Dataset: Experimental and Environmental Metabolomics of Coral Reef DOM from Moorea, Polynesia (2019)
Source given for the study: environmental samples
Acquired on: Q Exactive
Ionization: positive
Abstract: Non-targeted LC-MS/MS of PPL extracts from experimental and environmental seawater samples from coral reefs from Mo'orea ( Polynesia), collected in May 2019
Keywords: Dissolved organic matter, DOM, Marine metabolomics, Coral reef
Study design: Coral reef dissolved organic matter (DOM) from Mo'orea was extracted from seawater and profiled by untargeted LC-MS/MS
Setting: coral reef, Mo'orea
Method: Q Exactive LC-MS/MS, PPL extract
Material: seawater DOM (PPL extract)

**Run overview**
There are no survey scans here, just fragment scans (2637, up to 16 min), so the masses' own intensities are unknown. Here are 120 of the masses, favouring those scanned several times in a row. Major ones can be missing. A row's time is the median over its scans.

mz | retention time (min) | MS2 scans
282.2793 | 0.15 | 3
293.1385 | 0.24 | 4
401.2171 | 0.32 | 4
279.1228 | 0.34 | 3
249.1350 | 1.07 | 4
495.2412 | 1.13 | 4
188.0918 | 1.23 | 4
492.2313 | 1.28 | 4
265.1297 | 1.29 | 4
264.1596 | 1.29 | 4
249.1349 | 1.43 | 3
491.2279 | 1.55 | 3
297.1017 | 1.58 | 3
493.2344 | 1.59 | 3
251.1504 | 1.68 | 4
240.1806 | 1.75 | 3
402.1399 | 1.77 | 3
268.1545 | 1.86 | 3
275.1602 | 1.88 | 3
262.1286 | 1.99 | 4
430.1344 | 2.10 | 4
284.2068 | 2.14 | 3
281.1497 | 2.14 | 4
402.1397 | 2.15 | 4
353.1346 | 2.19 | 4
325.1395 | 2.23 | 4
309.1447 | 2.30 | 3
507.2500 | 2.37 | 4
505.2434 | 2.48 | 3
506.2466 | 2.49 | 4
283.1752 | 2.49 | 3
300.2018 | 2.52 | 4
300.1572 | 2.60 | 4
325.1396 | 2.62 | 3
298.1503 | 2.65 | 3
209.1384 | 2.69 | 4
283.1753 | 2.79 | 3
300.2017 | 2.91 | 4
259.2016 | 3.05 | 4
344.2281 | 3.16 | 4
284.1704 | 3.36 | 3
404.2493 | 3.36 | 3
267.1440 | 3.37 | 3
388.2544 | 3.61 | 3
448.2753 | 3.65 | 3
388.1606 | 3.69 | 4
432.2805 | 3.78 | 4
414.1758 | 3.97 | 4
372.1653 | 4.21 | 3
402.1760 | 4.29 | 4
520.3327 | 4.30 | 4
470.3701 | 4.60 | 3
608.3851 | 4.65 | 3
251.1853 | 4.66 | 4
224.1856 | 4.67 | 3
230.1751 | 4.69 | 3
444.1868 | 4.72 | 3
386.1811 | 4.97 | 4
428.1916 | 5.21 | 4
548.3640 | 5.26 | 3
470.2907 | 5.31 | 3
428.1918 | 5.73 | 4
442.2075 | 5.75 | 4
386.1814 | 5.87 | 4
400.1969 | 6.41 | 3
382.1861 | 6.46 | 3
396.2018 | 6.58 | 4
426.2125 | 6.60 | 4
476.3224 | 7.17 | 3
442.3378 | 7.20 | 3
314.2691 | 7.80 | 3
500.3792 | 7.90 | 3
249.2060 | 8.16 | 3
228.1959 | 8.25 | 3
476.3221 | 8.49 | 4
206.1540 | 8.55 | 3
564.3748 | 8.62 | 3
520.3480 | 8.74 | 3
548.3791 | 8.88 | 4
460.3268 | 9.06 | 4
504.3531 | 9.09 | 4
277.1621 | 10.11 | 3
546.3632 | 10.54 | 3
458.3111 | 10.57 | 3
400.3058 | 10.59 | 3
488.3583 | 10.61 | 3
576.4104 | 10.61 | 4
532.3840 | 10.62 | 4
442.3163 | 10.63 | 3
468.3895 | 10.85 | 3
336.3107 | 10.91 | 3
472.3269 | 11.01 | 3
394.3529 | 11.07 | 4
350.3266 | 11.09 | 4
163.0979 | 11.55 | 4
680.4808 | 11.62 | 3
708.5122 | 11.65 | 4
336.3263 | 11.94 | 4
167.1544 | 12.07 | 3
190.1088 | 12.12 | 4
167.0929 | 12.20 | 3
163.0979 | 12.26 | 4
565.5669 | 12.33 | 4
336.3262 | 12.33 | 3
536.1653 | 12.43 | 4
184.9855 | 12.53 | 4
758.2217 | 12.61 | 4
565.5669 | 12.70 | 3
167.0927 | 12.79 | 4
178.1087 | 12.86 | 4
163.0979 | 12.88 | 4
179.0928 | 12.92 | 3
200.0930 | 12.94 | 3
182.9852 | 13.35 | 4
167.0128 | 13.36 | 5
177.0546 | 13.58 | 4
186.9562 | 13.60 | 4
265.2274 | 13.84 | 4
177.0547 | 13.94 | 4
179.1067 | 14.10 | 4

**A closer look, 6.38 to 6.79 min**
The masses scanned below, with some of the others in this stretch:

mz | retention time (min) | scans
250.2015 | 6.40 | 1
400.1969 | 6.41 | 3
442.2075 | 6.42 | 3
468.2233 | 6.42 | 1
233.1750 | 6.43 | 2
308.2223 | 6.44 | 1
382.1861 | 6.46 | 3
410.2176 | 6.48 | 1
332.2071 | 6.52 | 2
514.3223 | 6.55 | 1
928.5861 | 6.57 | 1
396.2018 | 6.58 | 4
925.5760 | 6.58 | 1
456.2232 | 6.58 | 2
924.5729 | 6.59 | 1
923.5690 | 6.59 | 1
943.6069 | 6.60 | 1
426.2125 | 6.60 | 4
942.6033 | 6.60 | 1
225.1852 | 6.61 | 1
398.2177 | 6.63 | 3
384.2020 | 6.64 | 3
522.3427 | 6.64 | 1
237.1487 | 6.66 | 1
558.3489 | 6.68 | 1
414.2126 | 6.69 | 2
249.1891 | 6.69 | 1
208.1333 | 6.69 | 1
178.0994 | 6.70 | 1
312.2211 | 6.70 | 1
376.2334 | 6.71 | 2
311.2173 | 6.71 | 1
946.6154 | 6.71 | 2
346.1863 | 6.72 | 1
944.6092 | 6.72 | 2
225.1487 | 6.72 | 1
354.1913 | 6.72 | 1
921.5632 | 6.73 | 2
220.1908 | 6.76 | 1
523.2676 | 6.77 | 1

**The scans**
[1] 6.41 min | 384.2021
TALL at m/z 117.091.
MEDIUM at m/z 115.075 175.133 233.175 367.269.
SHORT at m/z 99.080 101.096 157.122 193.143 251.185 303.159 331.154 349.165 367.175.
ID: C19H30NO7+; most likely C19H26O7 as [M+NH4]+. No structure assigned. Confidence 0.90.
Fragment ions:
349.165 C19H25O6+ (H2O + NH3 lost)
233.175 C12H25O4+ (C7H5NO3 lost)
175.133 C9H19O3+
117.091 C6H13O2+
115.075 C6H11O2+
99.080 C6H11O+

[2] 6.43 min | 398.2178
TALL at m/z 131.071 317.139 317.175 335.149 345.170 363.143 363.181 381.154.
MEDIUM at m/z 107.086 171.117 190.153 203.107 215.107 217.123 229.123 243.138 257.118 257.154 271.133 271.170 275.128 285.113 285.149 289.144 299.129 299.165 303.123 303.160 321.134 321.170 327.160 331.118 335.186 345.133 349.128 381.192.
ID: C20H32NO7+; most likely C20H28O7 as [M+NH4]+. No structure assigned. Confidence 0.98.
Fragment ions:
381.192 C20H29O7+ (NH3 lost)
363.181 C20H27O6+ (H2O + NH3 lost)
345.170 C20H25O5+ (2 H2O + NH3 lost)
335.186 C19H27O5+ (CH5NO2 lost)
335.149 C18H23O6+
327.160 C20H23O4+
321.170 C18H25O5+ (C2H7NO2 lost)
321.134 C17H21O6+
317.175 C19H25O4+
317.139 C18H21O5+
303.160 C18H23O4+
303.123 C17H19O5+
299.165 C19H23O3+
299.129 C18H19O4+
289.144 C17H21O4+
285.149 C18H21O3+
285.113 C17H17O4+
271.170 C18H23O2+
271.133 C17H19O3+
257.154 C17H21O2+
217.123 C14H17O2+ (C6H15NO5 lost)
215.107 C14H15O2+
203.107 C13H15O2+ (C7H17NO5 lost)
171.117 C13H15+
131.071 C6H11O3+
107.086 C8H11+

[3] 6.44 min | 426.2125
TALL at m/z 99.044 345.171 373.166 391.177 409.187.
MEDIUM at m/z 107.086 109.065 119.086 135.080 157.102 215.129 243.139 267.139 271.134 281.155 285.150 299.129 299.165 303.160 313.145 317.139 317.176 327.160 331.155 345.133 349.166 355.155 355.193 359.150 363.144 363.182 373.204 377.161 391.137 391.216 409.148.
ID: C21H32NO8+; most likely C21H28O8 as [M+NH4]+. No structure assigned. Confidence 0.95.
Fragment ions:
409.187 C21H29O8+ (NH3 lost)
391.177 C21H27O7+ (H2O + NH3 lost)
377.161 C20H25O7+
373.166 C21H25O6+ (2 H2O + NH3 lost)
363.182 C20H27O6+ (CH5NO2 lost)
363.144 C19H23O7+
359.150 C20H23O6+
355.155 C21H23O5+
349.166 C19H25O6+ (C2H7NO2 lost)
345.171 C20H25O5+
345.133 C19H21O6+
331.155 C19H23O5+
327.160 C20H23O4+
317.176 C19H25O4+ (C2H7NO4 lost)
317.139 C18H21O5+
313.145 C19H21O4+
303.160 C18H23O4+ (C3H9NO4 lost)
299.165 C19H23O3+
299.129 C18H19O4+
285.150 C18H21O3+
281.155 C19H21O2+
267.139 C18H19O2+
243.139 C16H19O2+ (C5H13NO6 lost)
215.129 C11H19O4+
157.102 C12H13+
135.080 C9H11O+
119.086 C9H11+
109.065 C7H9O+
107.086 C8H11+
99.044 C5H7O2+

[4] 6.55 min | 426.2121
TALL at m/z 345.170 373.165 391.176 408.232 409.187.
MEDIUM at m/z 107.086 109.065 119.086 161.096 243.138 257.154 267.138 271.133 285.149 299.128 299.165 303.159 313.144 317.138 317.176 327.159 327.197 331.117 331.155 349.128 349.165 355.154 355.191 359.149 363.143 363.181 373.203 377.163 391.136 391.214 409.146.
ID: C21H32NO8+; most likely C21H28O8 as [M+NH4]+. No structure assigned. Confidence 0.95.
Fragment ions:
409.187 C21H29O8+ (NH3 lost)
391.176 C21H27O7+ (H2O + NH3 lost)
373.165 C21H25O6+ (2 H2O + NH3 lost)
363.181 C20H27O6+ (CH5NO2 lost)
363.143 C19H23O7+
359.149 C20H23O6+
355.154 C21H23O5+
349.165 C19H25O6+ (C2H7NO2 lost)
349.128 C18H21O7+
345.170 C20H25O5+
331.155 C19H23O5+
331.117 C18H19O6+
327.159 C20H23O4+
317.176 C19H25O4+ (C2H7NO4 lost)
317.138 C18H21O5+
313.144 C19H21O4+
303.159 C18H23O4+ (C3H9NO4 lost)
299.165 C19H23O3+
299.128 C18H19O4+
285.149 C18H21O3+
267.138 C18H19O2+
257.154 C17H21O2+ (C4H11NO6 lost)
243.138 C16H19O2+ (C5H13NO6 lost)
161.096 C11H13O+
119.086 C9H11+
109.065 C7H9O+
107.086 C8H11+

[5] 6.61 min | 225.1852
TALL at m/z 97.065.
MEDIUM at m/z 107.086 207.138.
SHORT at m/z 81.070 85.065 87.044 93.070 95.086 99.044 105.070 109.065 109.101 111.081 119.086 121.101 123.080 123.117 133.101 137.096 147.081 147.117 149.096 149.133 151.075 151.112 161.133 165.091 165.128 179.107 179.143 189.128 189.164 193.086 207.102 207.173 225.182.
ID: C14H25O2+; most likely C14H24O2 as [M+H]+. No structure assigned. Confidence 0.87.
Fragment ions:
165.128 C11H17O+ (C3H8O lost)
161.133 C12H17+
147.117 C11H15+
123.117 C9H15+ (C5H10O2 lost)
123.080 C8H11O+ (C6H14O lost)
121.101 C9H13+ (C5H12O2 lost)
119.086 C9H11+
111.081 C7H11O+ (C7H14O lost)
109.101 C8H13+ (C6H12O2 lost)
109.065 C7H9O+ (C7H16O lost)
107.086 C8H11+ (C6H14O2 lost)
105.070 C8H9+
99.044 C5H7O2+ (C9H18 lost)
97.065 C6H9O+ (C8H16O lost)
95.086 C7H11+ (C7H14O2 lost)
93.070 C7H9+ (C7H16O2 lost)
87.044 C4H7O2+ (C10H18 lost)
85.065 C5H9O+ (C9H16O lost)
81.070 C6H9+ (C8H16O2 lost)

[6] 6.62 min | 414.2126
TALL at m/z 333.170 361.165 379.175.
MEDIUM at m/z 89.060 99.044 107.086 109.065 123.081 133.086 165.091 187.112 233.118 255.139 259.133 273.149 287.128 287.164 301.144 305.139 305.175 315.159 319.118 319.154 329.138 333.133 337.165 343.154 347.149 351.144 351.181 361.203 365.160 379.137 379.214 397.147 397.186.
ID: C20H32NO8+; most likely C20H28O8 as [M+NH4]+. No structure assigned. Confidence 0.97.
Fragment ions:
397.186 C20H29O8+ (NH3 lost)
379.175 C20H27O7+ (H2O + NH3 lost)
365.160 C19H25O7+
361.165 C20H25O6+ (2 H2O + NH3 lost)
351.181 C19H27O6+ (CH5NO2 lost)
351.144 C18H23O7+
347.149 C19H23O6+
343.154 C20H23O5+
337.165 C18H25O6+ (C2H7NO2 lost)
333.170 C19H25O5+
333.133 C18H21O6+
329.138 C19H21O5+
319.154 C18H23O5+
319.118 C17H19O6+
315.159 C19H23O4+
305.175 C18H25O4+ (C2H7NO4 lost)
305.139 C17H21O5+
301.144 C18H21O4+
287.164 C18H23O3+
287.128 C17H19O4+
273.149 C17H21O3+
255.139 C17H19O2+
233.118 C14H17O3+ (C6H15NO5 lost)
187.112 C13H15O+
165.091 C10H13O2+
133.086 C6H13O3+
123.081 C8H11O+
109.065 C7H9O+
107.086 C8H11+
99.044 C5H7O2+
89.060 C4H9O2+

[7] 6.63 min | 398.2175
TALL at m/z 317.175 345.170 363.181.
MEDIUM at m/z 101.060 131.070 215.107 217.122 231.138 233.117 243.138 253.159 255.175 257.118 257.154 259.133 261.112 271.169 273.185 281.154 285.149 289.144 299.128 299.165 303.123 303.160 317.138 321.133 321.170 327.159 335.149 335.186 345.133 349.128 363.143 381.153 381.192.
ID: C20H32NO7+; most likely C20H28O7 as [M+NH4]+. No structure assigned. Confidence 0.97.
Fragment ions:
381.192 C20H29O7+ (NH3 lost)
363.181 C20H27O6+ (H2O + NH3 lost)
345.170 C20H25O5+ (2 H2O + NH3 lost)
335.186 C19H27O5+ (CH5NO2 lost)
335.149 C18H23O6+
327.159 C20H23O4+
321.170 C18H25O5+ (C2H7NO2 lost)
321.133 C17H21O6+
317.175 C19H25O4+
317.138 C18H21O5+
303.160 C18H23O4+
303.123 C17H19O5+
299.165 C19H23O3+
299.128 C18H19O4+
289.144 C17H21O4+
285.149 C18H21O3+
281.154 C19H21O2+
273.185 C18H25O2+ (C2H7NO5 lost)
271.169 C18H23O2+
257.154 C17H21O2+
255.175 C18H23O+
253.159 C18H21O+
233.117 C14H17O3+ (C6H15NO4 lost)
231.138 C15H19O2+ (C5H13NO5 lost)
217.122 C14H17O2+ (C6H15NO5 lost)
215.107 C14H15O2+
131.070 C6H11O3+
101.060 C5H9O2+

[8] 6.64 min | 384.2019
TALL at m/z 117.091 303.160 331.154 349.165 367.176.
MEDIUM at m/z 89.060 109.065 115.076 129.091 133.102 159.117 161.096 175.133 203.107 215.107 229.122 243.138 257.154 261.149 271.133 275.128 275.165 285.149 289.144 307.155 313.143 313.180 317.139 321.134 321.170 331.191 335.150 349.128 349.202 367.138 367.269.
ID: C19H30NO7+; most likely C19H26O7 as [M+NH4]+. No structure assigned. Confidence 0.95.
Fragment ions:
367.176 C19H27O7+ (NH3 lost)
349.165 C19H25O6+ (H2O + NH3 lost)
335.150 C18H23O6+
331.154 C19H23O5+ (2 H2O + NH3 lost)
321.170 C18H25O5+ (CH5NO2 lost)
321.134 C17H21O6+
317.139 C18H21O5+
313.143 C19H21O4+
307.155 C17H23O5+ (C2H7NO2 lost)
303.160 C18H23O4+
289.144 C17H21O4+
285.149 C18H21O3+
275.165 C17H23O3+ (C2H7NO4 lost)
275.128 C16H19O4+
271.133 C17H19O3+
261.149 C16H21O3+ (C3H9NO4 lost)
257.154 C17H21O2+
243.138 C16H19O2+
203.107 C13H15O2+ (C6H15NO5 lost)
175.133 C9H19O3+
161.096 C11H13O+
159.117 C12H15+
133.102 C10H13+
129.091 C7H13O2+
117.091 C6H13O2+
115.076 C6H11O2+
109.065 C7H9O+
89.060 C4H9O2+

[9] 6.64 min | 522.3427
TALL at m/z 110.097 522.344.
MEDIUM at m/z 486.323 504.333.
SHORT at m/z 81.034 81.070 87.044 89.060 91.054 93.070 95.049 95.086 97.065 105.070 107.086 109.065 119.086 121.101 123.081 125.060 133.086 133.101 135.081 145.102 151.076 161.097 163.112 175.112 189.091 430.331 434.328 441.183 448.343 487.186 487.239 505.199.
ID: Ion formula C29H48NO7+; adduct and structure open. Confidence 1.00.
Fragment ions:
522.344 C29H48NO7+ (precursor)
504.333 C29H46NO6+ (H2O lost)
486.323 C29H44NO5+ (2 H2O lost)
448.343 C27H46NO4+ (C2H2O3 lost)
434.328 C26H44NO4+ (C3H4O3 lost)
430.331 C27H44NO3+ (C2H4O4 lost)
161.097 C11H13O+
151.076 C9H11O2+
135.081 C9H11O+
133.101 C10H13+
121.101 C9H13+
119.086 C9H11+
110.097 C7H12N+
109.065 C7H9O+
107.086 C8H11+
105.070 C8H9+
95.086 C7H11+
95.049 C6H7O+
93.070 C7H9+
91.054 C7H7+
81.070 C6H9+

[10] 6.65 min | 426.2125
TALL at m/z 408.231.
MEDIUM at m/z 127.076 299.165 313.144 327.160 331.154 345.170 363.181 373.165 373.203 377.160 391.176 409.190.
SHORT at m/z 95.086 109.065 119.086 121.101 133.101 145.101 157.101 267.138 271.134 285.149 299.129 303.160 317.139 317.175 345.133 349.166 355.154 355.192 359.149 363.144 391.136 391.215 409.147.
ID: C21H32NO8+; most likely C21H28O8 as [M+NH4]+. No structure assigned. Confidence 0.96.
Fragment ions:
391.176 C21H27O7+ (H2O + NH3 lost)
377.160 C20H25O7+
373.165 C21H25O6+ (2 H2O + NH3 lost)
363.181 C20H27O6+ (CH5NO2 lost)
363.144 C19H23O7+
359.149 C20H23O6+
355.154 C21H23O5+
349.166 C19H25O6+ (C2H7NO2 lost)
345.170 C20H25O5+
345.133 C19H21O6+
331.154 C19H23O5+
327.160 C20H23O4+
317.175 C19H25O4+ (C2H7NO4 lost)
317.139 C18H21O5+
313.144 C19H21O4+
303.160 C18H23O4+ (C3H9NO4 lost)
299.165 C19H23O3+
299.129 C18H19O4+
285.149 C18H21O3+
267.138 C18H19O2+
157.101 C12H13+
145.101 C11H13+
133.101 C10H13+
127.076 C7H11O2+
121.101 C9H13+
119.086 C9H11+
109.065 C7H9O+
95.086 C7H11+

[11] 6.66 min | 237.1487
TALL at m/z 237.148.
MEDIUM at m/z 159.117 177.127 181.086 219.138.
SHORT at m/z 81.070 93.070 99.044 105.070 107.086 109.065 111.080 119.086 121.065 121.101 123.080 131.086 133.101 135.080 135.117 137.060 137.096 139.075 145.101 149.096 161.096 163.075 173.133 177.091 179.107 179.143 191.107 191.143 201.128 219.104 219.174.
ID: C14H21O3+; most likely C14H20O3 as [M+H]+. No structure assigned. Confidence 0.88.
Fragment ions:
237.148 C14H21O3+ (precursor)
219.138 C14H19O2+ (H2O lost)
201.128 C14H17O+ (2 H2O lost)
191.143 C13H19O+ (CH2O2 lost)
191.107 C12H15O2+ (C2H6O lost)
181.086 C10H13O3+ (C4H8 lost)
179.143 C12H19O+ (C2H2O2 lost)
179.107 C11H15O2+ (C3H6O lost)
177.127 C12H17O+ (C2H4O2 lost)
177.091 C11H13O2+ (C3H8O lost)
173.133 C13H17+ (CH2O2 + H2O lost)
163.075 C10H11O2+ (C4H10O lost)
161.096 C11H13O+ (C3H8O2 lost)
159.117 C12H15+ (C2H6O3 lost)
149.096 C10H13O+ (C4H8O2 lost)
145.101 C11H13+ (C3H8O3 lost)
139.075 C8H11O2+ (C6H10O lost)
137.096 C9H13O+ (C5H8O2 lost)
137.060 C8H9O2+ (C6H12O lost)
135.117 C10H15+ (C4H6O3 lost)
135.080 C9H11O+ (C5H10O2 lost)
133.101 C10H13+ (C4H8O3 lost)
131.086 C10H11+ (C4H10O3 lost)
123.080 C8H11O+ (C6H10O2 lost)
121.101 C9H13+ (C5H8O3 lost)
121.065 C8H9O+ (C6H12O2 lost)
119.086 C9H11+ (C5H10O3 lost)
111.080 C7H11O+ (C7H10O2 lost)
109.065 C7H9O+ (C7H12O2 lost)
107.086 C8H11+ (C6H10O3 lost)
105.070 C8H9+ (C6H12O3 lost)
99.044 C5H7O2+ (C9H14O lost)
93.070 C7H9+ (C7H12O3 lost)
81.070 C6H9+ (C8H12O3 lost)

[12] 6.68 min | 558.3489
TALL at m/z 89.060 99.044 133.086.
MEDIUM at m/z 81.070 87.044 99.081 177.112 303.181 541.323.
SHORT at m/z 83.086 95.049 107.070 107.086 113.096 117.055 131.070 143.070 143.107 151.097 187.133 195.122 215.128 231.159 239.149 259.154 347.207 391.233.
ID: C25H52NO12+; most likely C25H48O12 as [M+NH4]+. No structure assigned. Confidence 0.99.
Fragment ions:
541.323 C25H49O12+ (NH3 lost)
303.181 C15H27O6+
231.159 C12H23O4+
187.133 C10H19O3+
177.112 C8H17O4+
143.107 C8H15O2+
133.086 C6H13O3+
117.055 C5H9O3+
99.081 C6H11O+
99.044 C5H7O2+
89.060 C4H9O2+
87.044 C4H7O2+
81.070 C6H9+

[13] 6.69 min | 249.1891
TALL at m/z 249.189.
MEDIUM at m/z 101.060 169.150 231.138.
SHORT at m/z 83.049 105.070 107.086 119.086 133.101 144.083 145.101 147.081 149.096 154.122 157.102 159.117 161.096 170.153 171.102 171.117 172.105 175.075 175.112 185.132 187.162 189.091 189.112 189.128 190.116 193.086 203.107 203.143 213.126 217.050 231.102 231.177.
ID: Ion formula probably C12H26NO4+. The selected precursor is its M+1 isotope peak.

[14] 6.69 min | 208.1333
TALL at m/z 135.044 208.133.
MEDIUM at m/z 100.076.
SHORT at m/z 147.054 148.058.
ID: Ion formula C12H18NO2+; adduct and structure open. Confidence 1.00.
Fragment ions:
208.133 C12H18NO2+ (precursor)
135.044 C8H7O2+ (C4H11N lost)
100.076 C5H10NO+ (C7H8O lost)

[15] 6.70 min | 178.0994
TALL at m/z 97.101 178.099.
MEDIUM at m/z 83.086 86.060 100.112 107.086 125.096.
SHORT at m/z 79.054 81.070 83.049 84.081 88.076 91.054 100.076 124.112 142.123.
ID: Tentatively 8-chlorooctanamide, NC(=O)CCCCCCCCl (C8H16ClNO, [M+H]+). Confidence 0.64.
Fragment ions:
178.099 C8H17ClNO+ (precursor)
142.123 C8H16NO+ (HCl lost)
100.112 C6H14N+ (C2H3ClO lost)
100.076 C5H10NO+ (C3H7Cl lost)
97.101 C7H13+ (CH4ClNO lost)
86.060 C4H8NO+ (C4H9Cl lost)
83.086 C6H11+ (C2H6ClNO lost)
81.070 C6H9+
79.054 C6H7+
Chance of each structure for C8H16ClNO [M+H]+:
64% 8-chlorooctanamide, NC(=O)CCCCCCCCl
36% not listed

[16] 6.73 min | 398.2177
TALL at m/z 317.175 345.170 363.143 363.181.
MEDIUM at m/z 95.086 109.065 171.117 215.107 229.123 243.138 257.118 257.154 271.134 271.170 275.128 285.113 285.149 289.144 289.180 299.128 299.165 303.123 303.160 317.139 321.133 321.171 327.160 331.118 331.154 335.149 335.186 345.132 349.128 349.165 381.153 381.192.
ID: C20H32NO7+; most likely C20H28O7 as [M+NH4]+. No structure assigned. Confidence 0.98.
Fragment ions:
381.192 C20H29O7+ (NH3 lost)
363.181 C20H27O6+ (H2O + NH3 lost)
349.165 C19H25O6+
345.170 C20H25O5+ (2 H2O + NH3 lost)
335.186 C19H27O5+ (CH5NO2 lost)
335.149 C18H23O6+
331.154 C19H23O5+
327.160 C20H23O4+
321.171 C18H25O5+ (C2H7NO2 lost)
321.133 C17H21O6+
317.175 C19H25O4+
317.139 C18H21O5+
303.160 C18H23O4+
303.123 C17H19O5+
299.165 C19H23O3+
299.128 C18H19O4+
289.180 C18H25O3+ (C2H7NO4 lost)
289.144 C17H21O4+
285.149 C18H21O3+
285.113 C17H17O4+
271.170 C18H23O2+
271.134 C17H19O3+
257.154 C17H21O2+
215.107 C14H15O2+
171.117 C13H15+
109.065 C7H9O+
95.086 C7H11+

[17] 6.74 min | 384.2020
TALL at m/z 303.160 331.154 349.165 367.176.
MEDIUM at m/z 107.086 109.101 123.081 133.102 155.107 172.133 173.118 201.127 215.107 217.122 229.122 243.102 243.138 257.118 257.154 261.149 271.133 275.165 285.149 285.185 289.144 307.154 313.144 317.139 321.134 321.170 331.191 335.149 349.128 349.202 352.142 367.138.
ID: Ion formula C19H30NO7+; adduct and structure open. Confidence 1.00.
Fragment ions:
367.176 C19H27O7+ (NH3 lost)
349.165 C19H25O6+ (H2O + NH3 lost)
335.149 C18H23O6+
331.154 C19H23O5+ (2 H2O + NH3 lost)
321.170 C18H25O5+ (CH5NO2 lost)
321.134 C17H21O6+
317.139 C18H21O5+
313.144 C19H21O4+
307.154 C17H23O5+ (C2H7NO2 lost)
303.160 C18H23O4+
289.144 C17H21O4+
285.149 C18H21O3+
275.165 C17H23O3+ (C2H7NO4 lost)
271.133 C17H19O3+
261.149 C16H21O3+ (C3H9NO4 lost)
257.154 C17H21O2+
257.118 C16H17O3+
243.138 C16H19O2+
217.122 C14H17O2+ (C5H13NO5 lost)
201.127 C14H17O+ (C5H13NO6 lost)
173.118 C9H17O3+
172.133 C9H18NO2+
155.107 C9H15O2+
133.102 C10H13+
123.081 C8H11O+
109.101 C8H13+
107.086 C8H11+

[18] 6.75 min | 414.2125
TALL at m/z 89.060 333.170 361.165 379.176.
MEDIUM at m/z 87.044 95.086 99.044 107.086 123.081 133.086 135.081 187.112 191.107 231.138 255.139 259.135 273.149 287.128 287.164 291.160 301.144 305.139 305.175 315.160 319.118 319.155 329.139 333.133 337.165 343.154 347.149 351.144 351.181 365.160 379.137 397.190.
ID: C20H32NO8+; most likely C20H28O8 as [M+NH4]+. No structure assigned. Confidence 0.98.
Fragment ions:
379.176 C20H27O7+ (H2O + NH3 lost)
365.160 C19H25O7+
361.165 C20H25O6+ (2 H2O + NH3 lost)
351.181 C19H27O6+ (CH5NO2 lost)
351.144 C18H23O7+
347.149 C19H23O6+
343.154 C20H23O5+
337.165 C18H25O6+ (C2H7NO2 lost)
333.170 C19H25O5+
333.133 C18H21O6+
329.139 C19H21O5+
319.155 C18H23O5+
319.118 C17H19O6+
315.160 C19H23O4+
305.175 C18H25O4+ (C2H7NO4 lost)
305.139 C17H21O5+
301.144 C18H21O4+
291.160 C17H23O4+ (C3H9NO4 lost)
287.164 C18H23O3+
287.128 C17H19O4+
273.149 C17H21O3+
255.139 C17H19O2+
231.138 C15H19O2+ (C5H13NO6 lost)
191.107 C12H15O2+
187.112 C13H15O+
135.081 C9H11O+
133.086 C6H13O3+
123.081 C8H11O+
107.086 C8H11+
99.044 C5H7O2+
95.086 C7H11+
89.060 C4H9O2+
87.044 C4H7O2+

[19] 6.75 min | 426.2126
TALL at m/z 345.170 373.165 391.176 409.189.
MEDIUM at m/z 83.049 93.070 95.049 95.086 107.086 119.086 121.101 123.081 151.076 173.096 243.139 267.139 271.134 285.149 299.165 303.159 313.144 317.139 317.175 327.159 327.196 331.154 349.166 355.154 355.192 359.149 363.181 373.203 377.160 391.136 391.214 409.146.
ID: C21H32NO8+; most likely C21H28O8 as [M+NH4]+. No structure assigned. Confidence 0.97.
Fragment ions:
391.176 C21H27O7+ (H2O + NH3 lost)
377.160 C20H25O7+
373.165 C21H25O6+ (2 H2O + NH3 lost)
363.181 C20H27O6+ (CH5NO2 lost)
359.149 C20H23O6+
355.154 C21H23O5+
349.166 C19H25O6+ (C2H7NO2 lost)
345.170 C20H25O5+
331.154 C19H23O5+
327.159 C20H23O4+
317.175 C19H25O4+ (C2H7NO4 lost)
317.139 C18H21O5+
313.144 C19H21O4+
303.159 C18H23O4+ (C3H9NO4 lost)
299.165 C19H23O3+
285.149 C18H21O3+
267.139 C18H19O2+
243.139 C16H19O2+ (C5H13NO6 lost)
173.096 C12H13O+
151.076 C9H11O2+
123.081 C8H11O+
121.101 C9H13+
119.086 C9H11+
107.086 C8H11+
95.086 C7H11+
95.049 C6H7O+
93.070 C7H9+
83.049 C5H7O+

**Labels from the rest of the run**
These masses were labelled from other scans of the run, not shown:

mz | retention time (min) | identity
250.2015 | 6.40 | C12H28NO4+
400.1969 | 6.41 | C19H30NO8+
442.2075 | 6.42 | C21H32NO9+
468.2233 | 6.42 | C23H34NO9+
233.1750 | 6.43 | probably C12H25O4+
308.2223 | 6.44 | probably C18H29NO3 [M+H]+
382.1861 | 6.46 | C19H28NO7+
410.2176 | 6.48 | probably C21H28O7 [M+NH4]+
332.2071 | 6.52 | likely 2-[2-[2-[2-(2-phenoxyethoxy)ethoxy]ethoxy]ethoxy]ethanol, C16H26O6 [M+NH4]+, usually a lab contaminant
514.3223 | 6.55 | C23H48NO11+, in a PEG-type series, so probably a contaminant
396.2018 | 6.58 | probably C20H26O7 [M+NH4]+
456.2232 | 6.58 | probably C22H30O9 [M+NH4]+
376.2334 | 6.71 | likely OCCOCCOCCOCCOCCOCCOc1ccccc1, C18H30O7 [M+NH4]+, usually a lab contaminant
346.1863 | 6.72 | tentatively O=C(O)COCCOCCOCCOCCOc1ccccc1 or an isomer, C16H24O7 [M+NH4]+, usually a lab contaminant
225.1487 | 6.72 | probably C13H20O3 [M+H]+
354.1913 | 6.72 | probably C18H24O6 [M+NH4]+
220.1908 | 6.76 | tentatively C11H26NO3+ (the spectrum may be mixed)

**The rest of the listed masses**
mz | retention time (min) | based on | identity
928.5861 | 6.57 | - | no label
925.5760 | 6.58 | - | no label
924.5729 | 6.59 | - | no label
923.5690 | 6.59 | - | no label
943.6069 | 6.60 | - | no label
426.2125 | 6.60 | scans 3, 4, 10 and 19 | probably C21H28O8 [M+NH4]+
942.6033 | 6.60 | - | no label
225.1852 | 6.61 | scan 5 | probably C14H24O2 [M+H]+
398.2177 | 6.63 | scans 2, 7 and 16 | probably C20H28O7 [M+NH4]+
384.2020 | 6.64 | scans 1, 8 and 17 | probably C19H26O7 [M+NH4]+
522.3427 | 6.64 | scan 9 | C29H48NO7+
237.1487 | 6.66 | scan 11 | probably C14H20O3 [M+H]+
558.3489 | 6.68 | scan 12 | probably C25H48O12 [M+NH4]+, in a PEG-type series, so probably a contaminant
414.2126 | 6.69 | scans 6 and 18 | probably C20H28O8 [M+NH4]+
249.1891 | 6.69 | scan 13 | perhaps an isotope peak of C12H26NO4+
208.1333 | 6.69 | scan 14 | C12H18NO2+
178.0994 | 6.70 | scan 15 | tentatively 8-chlorooctanamide, C8H16ClNO [M+H]+
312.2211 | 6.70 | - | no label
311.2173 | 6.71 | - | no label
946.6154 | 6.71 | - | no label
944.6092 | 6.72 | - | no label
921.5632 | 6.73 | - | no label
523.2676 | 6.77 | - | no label